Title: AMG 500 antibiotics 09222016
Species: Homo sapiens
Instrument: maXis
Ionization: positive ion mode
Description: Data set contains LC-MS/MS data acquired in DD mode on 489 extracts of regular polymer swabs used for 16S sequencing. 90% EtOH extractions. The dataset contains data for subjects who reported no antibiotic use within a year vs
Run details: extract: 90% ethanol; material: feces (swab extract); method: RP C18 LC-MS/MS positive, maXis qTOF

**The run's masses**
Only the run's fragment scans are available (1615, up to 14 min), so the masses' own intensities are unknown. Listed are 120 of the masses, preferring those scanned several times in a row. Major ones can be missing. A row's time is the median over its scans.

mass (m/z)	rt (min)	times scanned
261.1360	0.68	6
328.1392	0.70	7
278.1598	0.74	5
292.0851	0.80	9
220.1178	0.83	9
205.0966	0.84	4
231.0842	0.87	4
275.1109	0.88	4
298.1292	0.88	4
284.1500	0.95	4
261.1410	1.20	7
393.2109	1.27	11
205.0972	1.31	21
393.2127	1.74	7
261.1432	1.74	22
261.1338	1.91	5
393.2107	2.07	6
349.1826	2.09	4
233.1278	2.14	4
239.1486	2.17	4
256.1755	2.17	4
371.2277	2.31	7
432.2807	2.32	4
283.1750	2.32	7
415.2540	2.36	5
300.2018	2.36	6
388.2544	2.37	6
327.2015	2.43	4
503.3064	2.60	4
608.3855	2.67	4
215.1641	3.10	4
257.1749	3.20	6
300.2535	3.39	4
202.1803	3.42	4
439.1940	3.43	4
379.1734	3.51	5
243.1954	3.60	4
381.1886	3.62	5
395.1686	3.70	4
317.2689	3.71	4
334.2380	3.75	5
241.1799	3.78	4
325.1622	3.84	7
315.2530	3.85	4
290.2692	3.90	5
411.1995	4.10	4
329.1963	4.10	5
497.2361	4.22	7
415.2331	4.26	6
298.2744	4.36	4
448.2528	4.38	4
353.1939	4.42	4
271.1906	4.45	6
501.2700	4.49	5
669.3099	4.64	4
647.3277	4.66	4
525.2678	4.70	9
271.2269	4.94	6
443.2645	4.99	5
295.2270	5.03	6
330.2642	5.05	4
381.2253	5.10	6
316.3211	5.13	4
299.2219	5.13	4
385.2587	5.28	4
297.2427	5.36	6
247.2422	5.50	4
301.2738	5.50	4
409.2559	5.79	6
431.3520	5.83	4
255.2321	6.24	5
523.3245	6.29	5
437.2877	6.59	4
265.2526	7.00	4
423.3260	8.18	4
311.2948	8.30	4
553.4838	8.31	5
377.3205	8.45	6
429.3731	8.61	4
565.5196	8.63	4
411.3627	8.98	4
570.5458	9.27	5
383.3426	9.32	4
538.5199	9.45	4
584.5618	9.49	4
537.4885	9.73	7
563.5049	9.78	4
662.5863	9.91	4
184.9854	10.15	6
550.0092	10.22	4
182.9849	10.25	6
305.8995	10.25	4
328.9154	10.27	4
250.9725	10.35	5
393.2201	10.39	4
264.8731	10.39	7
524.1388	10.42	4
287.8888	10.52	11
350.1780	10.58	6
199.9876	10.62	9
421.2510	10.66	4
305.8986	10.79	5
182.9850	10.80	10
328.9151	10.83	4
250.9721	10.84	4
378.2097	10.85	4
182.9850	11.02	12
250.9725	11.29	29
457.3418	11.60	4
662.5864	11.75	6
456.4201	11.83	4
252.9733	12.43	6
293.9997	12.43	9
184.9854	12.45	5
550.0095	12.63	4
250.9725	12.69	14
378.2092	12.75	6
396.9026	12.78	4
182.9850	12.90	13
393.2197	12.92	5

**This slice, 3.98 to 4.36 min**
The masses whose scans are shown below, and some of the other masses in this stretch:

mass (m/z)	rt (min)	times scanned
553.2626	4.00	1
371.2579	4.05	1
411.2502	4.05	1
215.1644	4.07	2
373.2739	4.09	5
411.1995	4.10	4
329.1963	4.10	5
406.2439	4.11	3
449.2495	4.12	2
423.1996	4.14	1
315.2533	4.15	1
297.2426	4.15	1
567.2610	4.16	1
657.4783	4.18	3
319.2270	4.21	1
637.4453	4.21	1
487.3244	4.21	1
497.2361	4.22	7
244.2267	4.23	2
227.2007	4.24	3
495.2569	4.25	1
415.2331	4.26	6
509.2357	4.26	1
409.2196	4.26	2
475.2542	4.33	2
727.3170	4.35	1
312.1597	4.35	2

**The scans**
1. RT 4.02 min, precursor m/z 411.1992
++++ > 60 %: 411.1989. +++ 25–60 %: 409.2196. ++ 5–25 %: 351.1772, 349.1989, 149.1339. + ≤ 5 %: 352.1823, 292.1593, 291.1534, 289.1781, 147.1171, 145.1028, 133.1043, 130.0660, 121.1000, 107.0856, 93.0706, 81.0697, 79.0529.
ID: The ion is C19H32NaO8+. This scan alone may not settle the call.

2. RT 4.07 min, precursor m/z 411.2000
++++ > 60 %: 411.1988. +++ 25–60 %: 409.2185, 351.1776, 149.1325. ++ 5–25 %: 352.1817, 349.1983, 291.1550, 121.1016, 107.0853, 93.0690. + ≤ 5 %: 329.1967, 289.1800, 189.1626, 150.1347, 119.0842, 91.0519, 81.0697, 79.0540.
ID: Likely formula C19H32O8 ([M+Na]+, ion C19H32NaO8+). (p = 0.97). Class: Carboxylic acids and derivatives.
Peaks: 411.1988: precursor | 351.1776: C17H28NaO6+ (C2H4O2 lost) | 349.1983: C18H30NaO5+ (CH2O3 lost) | 291.1550: C15H24NaO4+ | 189.1626: C14H21+ | 149.1325: C11H17+ | 121.1016: C9H13+ | 119.0842: C9H11+ | 107.0853: C8H11+ | 93.0690: C7H9+ | 81.0697: C6H9+ | 79.0540: C6H7+

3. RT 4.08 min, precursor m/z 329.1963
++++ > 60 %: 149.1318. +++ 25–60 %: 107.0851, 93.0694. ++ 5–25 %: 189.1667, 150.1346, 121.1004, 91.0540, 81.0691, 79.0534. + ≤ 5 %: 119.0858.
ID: Likely formula C17H28O6 ([M+H]+, ion C17H29O6+). (p = 0.87). Class: Carboxylic acids and derivatives.
Peaks: 149.1318: C11H17+ | 121.1004: C9H13+ | 119.0858: C9H11+ | 107.0851: C8H11+ | 93.0694: C7H9+ | 91.0540: C7H7+ | 81.0691: C6H9+ | 79.0534: C6H7+

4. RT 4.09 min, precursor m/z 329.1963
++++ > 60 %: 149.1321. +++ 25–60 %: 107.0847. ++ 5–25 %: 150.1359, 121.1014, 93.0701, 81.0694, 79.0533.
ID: Likely formula C17H28O6 ([M+H]+, ion C17H29O6+). (p = 0.89). Class: Carboxylic acids and derivatives.
Peaks: 149.1321: C11H17+ | 121.1014: C9H13+ | 107.0847: C8H11+ | 93.0701: C7H9+ | 81.0694: C6H9+ | 79.0533: C6H7+

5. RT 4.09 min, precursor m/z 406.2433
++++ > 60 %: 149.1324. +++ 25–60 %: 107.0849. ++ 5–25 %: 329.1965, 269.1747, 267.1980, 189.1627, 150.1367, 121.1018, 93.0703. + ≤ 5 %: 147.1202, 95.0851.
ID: Appears at about the same time as scan 2, and together they fit one molecule, C19H32O8, as [M+Na]+ there and [M+NH4]+ here. So this ion is probably C19H36NO8+.
Peaks: 269.1747: C15H25O4+ | 189.1627: C14H21+ | 149.1324: C11H17+ | 107.0849: C8H11+ | 95.0851: C7H11+ | 93.0703: C7H9+

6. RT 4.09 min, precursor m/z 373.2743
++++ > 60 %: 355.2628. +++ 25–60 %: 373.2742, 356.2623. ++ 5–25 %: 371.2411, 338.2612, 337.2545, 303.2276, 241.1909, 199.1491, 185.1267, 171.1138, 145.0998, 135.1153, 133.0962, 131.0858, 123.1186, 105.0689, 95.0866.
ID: The ion is C24H37O3+. (p = 0.99). Class: Steroids and steroid derivatives.
Peaks: 355.2628: C24H35O2+ (H2O lost) | 145.0998: C11H13+ | 131.0858: C10H11+ | 105.0689: C8H9+

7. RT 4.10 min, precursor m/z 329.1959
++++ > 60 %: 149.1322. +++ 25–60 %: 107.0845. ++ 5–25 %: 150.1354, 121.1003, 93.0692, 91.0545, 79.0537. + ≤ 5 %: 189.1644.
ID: Likely formula C17H28O6 ([M+H]+, ion C17H29O6+). (p = 0.89). Class: Carboxylic acids and derivatives.
Peaks: 149.1322: C11H17+ | 121.1003: C9H13+ | 107.0845: C8H11+ | 93.0692: C7H9+ | 91.0545: C7H7+ | 79.0537: C6H7+

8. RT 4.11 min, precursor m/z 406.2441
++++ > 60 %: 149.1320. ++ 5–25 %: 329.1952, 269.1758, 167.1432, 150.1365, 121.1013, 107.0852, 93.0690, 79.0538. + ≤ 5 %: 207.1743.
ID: Comes out with scan 2, and the two masses fit one molecule, C19H32O8, as [M+Na]+ there and [M+NH4]+ here. That would make the ion C19H36NO8+.
Peaks: 329.1952: C17H29O6+ (C2H7NO2 lost) | 207.1743: C14H23O+ | 167.1432: C11H19O+ | 149.1320: C11H17+ | 121.1013: C9H13+ | 107.0852: C8H11+ | 93.0690: C7H9+ | 79.0538: C6H7+

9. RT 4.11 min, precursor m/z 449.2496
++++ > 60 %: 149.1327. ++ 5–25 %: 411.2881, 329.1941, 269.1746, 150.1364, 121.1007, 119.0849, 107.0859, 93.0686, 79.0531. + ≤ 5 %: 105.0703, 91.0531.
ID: By mass alone: 121.1007 C9H13+, 119.0849 C9H11+. Formula: undetermined. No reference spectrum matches.

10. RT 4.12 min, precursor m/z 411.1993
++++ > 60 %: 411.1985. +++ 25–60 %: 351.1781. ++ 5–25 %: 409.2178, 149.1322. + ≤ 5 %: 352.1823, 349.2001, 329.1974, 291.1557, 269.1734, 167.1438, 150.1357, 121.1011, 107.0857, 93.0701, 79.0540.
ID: Likely formula C19H32O8 ([M+Na]+, ion C19H32NaO8+). (p = 0.99). Class: Carboxylic acids and derivatives.
Peaks: 411.1985: precursor | 351.1781: C19H27O6+ | 291.1557: C15H24NaO4+ | 269.1734: C15H25O4+ | 149.1322: C11H17+ | 121.1011: C9H13+ | 107.0857: C8H11+ | 93.0701: C7H9+ | 79.0540: C6H7+

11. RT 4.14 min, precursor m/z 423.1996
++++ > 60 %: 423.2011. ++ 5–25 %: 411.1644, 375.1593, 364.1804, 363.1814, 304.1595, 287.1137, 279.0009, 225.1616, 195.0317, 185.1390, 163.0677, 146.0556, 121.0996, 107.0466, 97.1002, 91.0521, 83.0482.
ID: Formula: undetermined. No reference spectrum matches.

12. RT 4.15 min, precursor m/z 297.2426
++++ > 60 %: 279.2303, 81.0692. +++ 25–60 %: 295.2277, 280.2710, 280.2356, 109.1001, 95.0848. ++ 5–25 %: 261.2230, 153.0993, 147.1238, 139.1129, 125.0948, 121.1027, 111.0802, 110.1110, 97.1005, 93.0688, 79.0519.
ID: The ion is C18H33O3+.

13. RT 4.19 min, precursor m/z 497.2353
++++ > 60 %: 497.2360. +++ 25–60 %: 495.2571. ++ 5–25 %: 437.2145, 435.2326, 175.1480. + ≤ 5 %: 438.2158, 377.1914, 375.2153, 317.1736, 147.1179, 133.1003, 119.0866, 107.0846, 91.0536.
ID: Tentative composition C23H38NaO10+.

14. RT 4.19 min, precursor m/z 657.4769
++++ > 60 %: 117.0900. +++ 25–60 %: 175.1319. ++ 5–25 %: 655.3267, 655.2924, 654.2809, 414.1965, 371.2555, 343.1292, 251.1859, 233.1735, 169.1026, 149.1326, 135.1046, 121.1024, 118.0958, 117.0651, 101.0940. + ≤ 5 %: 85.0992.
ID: [M+H]+ of C33H68O12, probably PPG (11), CC(O)COC(C)COC(C)COC(C)COC(C)COC(C)COC(C)COC(C)COC(C)COC(C)COC(C)CO. (p = 0.78). Class: Organooxygen compounds. This scan alone may not settle the call.
Peaks: 233.1735: C12H25O4+ | 175.1319: C9H19O3+ | 149.1326: C11H17+ | 117.0900: C6H13O2+
Candidates for C33H68O12 [M+H]+, with the chance of each: PPG (11), CC(O)COC(C)COC(C)COC(C)COC(C)COC(C)COC(C)COC(C)COC(C)COC(C)COC(C)CO, p=0.78 | something else, p=0.22

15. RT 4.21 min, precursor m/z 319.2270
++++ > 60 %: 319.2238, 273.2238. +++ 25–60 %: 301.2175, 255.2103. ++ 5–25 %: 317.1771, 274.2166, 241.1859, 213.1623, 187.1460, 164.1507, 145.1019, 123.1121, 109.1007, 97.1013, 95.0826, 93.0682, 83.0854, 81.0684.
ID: Mass differences fit CH2O2 + H2O to 255.2103. By mass alone: 109.1007 C8H13+, 97.1013 C7H13+, 83.0854 C6H11+. Formula: undetermined. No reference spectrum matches.

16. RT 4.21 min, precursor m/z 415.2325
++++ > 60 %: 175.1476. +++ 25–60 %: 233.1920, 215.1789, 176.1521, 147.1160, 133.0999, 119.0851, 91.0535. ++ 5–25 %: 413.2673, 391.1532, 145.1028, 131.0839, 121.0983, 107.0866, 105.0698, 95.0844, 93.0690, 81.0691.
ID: Likely formula C21H34O8 ([M+H]+, ion C21H35O8+). (p = 0.84).
Peaks: 215.1789: C16H23+ | 175.1476: C13H19+ | 147.1160: C11H15+ | 133.0999: C10H13+ | 119.0851: C9H11+ | 105.0698: C8H9+ | 95.0844: C7H11+ | 93.0690: C7H9+ | 91.0535: C7H7+ | 81.0691: C6H9+

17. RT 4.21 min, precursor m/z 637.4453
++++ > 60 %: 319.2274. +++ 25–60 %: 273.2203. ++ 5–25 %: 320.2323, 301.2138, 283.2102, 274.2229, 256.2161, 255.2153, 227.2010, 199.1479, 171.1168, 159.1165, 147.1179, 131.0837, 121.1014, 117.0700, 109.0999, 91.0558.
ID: Possibly a dimer of the ion at 319.2274. By mass alone: 171.1168 C13H15+, 159.1165 C12H15+, 117.0700 C9H9+. Formula: undetermined. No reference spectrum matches.

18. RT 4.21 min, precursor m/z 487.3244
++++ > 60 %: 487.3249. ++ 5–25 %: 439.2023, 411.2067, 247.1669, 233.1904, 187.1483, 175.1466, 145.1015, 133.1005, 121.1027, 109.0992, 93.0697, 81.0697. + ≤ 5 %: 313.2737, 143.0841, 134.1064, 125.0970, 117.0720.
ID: Tentative composition C24H48NaO8+.

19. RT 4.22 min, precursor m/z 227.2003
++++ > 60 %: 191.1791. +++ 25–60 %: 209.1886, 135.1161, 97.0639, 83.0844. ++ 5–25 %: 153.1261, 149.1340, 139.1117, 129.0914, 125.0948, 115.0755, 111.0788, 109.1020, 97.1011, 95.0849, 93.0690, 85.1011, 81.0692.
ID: Tentatively delta-Tetradecalactone, CCCCCCCCCC1CCCC(=O)O1 or a related isomer (C14H26O2, [M+H]+). (p = 0.51).
Peaks: 209.1886: C14H25O+ (H2O lost) | 191.1791: C14H23+ (2 H2O lost) | 153.1261: C10H17O+ (C4H10O lost) | 139.1117: C9H15O+ (C5H12O lost) | 129.0914: C7H13O2+ (C7H14 lost) | 125.0948: C8H13O+ | 115.0755: C6H11O2+ | 97.1011: C7H13+ | 97.0639: C6H9O+ | 95.0849: C7H11+ | 93.0690: C7H9+ | 85.1011: C6H13+ | 83.0844: C6H11+ | 81.0692: C6H9+
Candidates for C14H26O2 [M+H]+, with the chance of each: delta-Tetradecalactone, CCCCCCCCCC1CCCC(=O)O1, p=0.36 | gamma-Tetradecalactone, CCCCCCCCCCC1CCC(=O)O1, p=0.07 | 8-heptyloxocan-2-one, CCCCCCCC1CCCCCC(=O)O1, p=0.04 | something else, p=0.53

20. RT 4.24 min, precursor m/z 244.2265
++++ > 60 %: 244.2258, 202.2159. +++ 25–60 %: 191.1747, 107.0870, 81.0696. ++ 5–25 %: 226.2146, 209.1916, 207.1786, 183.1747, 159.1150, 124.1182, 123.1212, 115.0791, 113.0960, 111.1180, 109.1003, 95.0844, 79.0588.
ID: Tentative composition C14H30NO2+. This scan alone may not settle the call.

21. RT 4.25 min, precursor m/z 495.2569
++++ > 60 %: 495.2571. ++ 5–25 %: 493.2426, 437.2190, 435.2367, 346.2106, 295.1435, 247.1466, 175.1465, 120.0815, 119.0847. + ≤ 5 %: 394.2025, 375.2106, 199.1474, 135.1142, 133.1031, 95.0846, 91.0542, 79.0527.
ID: By mass alone: 119.0847 C9H11+, 91.0542 C7H7+. Formula: undetermined. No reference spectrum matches.

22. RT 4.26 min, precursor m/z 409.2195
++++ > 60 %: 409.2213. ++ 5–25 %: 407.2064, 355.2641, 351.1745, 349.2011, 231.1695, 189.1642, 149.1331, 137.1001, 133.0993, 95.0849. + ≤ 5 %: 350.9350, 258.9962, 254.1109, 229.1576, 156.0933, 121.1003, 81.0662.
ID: By mass alone: 121.1003 C9H13+, 95.0849 C7H11+. Formula: undetermined. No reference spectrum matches.

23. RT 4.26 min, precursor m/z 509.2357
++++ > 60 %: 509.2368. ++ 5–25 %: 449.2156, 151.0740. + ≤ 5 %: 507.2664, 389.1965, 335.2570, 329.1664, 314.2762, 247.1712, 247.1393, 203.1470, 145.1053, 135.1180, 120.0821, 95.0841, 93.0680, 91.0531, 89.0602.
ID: Formula: undetermined. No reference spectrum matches.

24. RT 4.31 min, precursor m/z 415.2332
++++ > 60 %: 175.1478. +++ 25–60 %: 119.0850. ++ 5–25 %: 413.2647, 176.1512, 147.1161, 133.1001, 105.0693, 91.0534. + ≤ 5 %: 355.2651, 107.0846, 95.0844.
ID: Likely formula C21H34O8 ([M+H]+, ion C21H35O8+). (p = 0.90).
Peaks: 175.1478: C13H19+ | 147.1161: C11H15+ | 133.1001: C10H13+ | 119.0850: C9H11+ | 107.0846: C8H11+ | 105.0693: C8H9+ | 95.0844: C7H11+ | 91.0534: C7H7+
Candidates for C21H34O8 [M+H]+, with the chance of each: CC(=O)OC(C)C=CC1=C(C)CC(OC2OC(CO)C(O)C(O)C2O)CC1(C)C (in silico), p=0.11 | something else, p=0.89

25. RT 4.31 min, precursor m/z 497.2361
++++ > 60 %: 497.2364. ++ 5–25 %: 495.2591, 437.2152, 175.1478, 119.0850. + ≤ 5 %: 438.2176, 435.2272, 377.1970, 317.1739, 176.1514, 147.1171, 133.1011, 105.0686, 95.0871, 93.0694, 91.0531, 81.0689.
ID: Tentative composition C23H38NaO10+. (p = 0.68).
Peaks: 497.2364: precursor | 437.2152: C23H33O8+ | 175.1478: C13H19+ | 147.1171: C11H15+ | 133.1011: C10H13+ | 119.0850: C9H11+ | 105.0686: C8H9+ | 93.0694: C7H9+ | 91.0531: C7H7+ | 81.0689: C6H9+

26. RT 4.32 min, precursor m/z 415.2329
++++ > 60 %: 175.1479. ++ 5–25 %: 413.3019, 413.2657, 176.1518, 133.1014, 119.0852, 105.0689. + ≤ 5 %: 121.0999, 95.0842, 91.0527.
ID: Likely formula C21H34O8 ([M+H]+, ion C21H35O8+). (p = 0.89).
Peaks: 175.1479: C13H19+ | 133.1014: C10H13+ | 121.0999: C9H13+ | 119.0852: C9H11+ | 105.0689: C8H9+ | 95.0842: C7H11+
Candidates for C21H34O8 [M+H]+, with the chance of each: CC(=O)OC(C)C=CC1=C(C)CC(OC2OC(CO)C(O)C(O)C2O)CC1(C)C (in silico), p=0.11 | something else, p=0.89

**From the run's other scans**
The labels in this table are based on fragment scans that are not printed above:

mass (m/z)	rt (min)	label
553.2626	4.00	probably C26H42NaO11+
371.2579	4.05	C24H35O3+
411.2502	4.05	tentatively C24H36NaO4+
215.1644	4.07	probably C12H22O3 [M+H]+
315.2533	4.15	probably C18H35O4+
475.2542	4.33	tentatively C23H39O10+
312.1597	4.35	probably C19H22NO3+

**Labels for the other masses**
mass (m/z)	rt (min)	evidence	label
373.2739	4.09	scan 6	C24H37O3+
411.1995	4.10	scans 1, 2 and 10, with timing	probably [M+Na]+ of the molecule that gives 406.2439 (C19H32O8)
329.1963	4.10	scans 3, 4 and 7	probably C17H28O6 [M+H]+
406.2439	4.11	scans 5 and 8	probably C19H32O8 [M+NH4]+
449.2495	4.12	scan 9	no label
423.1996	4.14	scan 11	no label
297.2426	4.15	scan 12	probably C18H33O3+
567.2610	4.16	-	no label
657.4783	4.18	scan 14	likely PPG (11), C33H68O12 [M+H]+, usually a lab contaminant
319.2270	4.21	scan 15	no label
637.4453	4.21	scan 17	no label
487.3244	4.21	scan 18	tentatively C24H48NaO8+
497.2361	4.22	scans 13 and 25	tentatively C23H38NaO10+
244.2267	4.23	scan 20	tentatively C14H30NO2+
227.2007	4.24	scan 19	tentatively delta-Tetradecalactone or an isomer, C14H26O2 [M+H]+
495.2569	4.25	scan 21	no label
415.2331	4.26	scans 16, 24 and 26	probably C21H34O8 [M+H]+
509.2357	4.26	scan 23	no label
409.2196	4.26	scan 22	no label
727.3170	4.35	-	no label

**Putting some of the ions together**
- At 4.11 min, 2 masses probably come from one molecule, C19H32O8: 406.2439 [M+NH4]+ and 411.1995 [M+Na]+.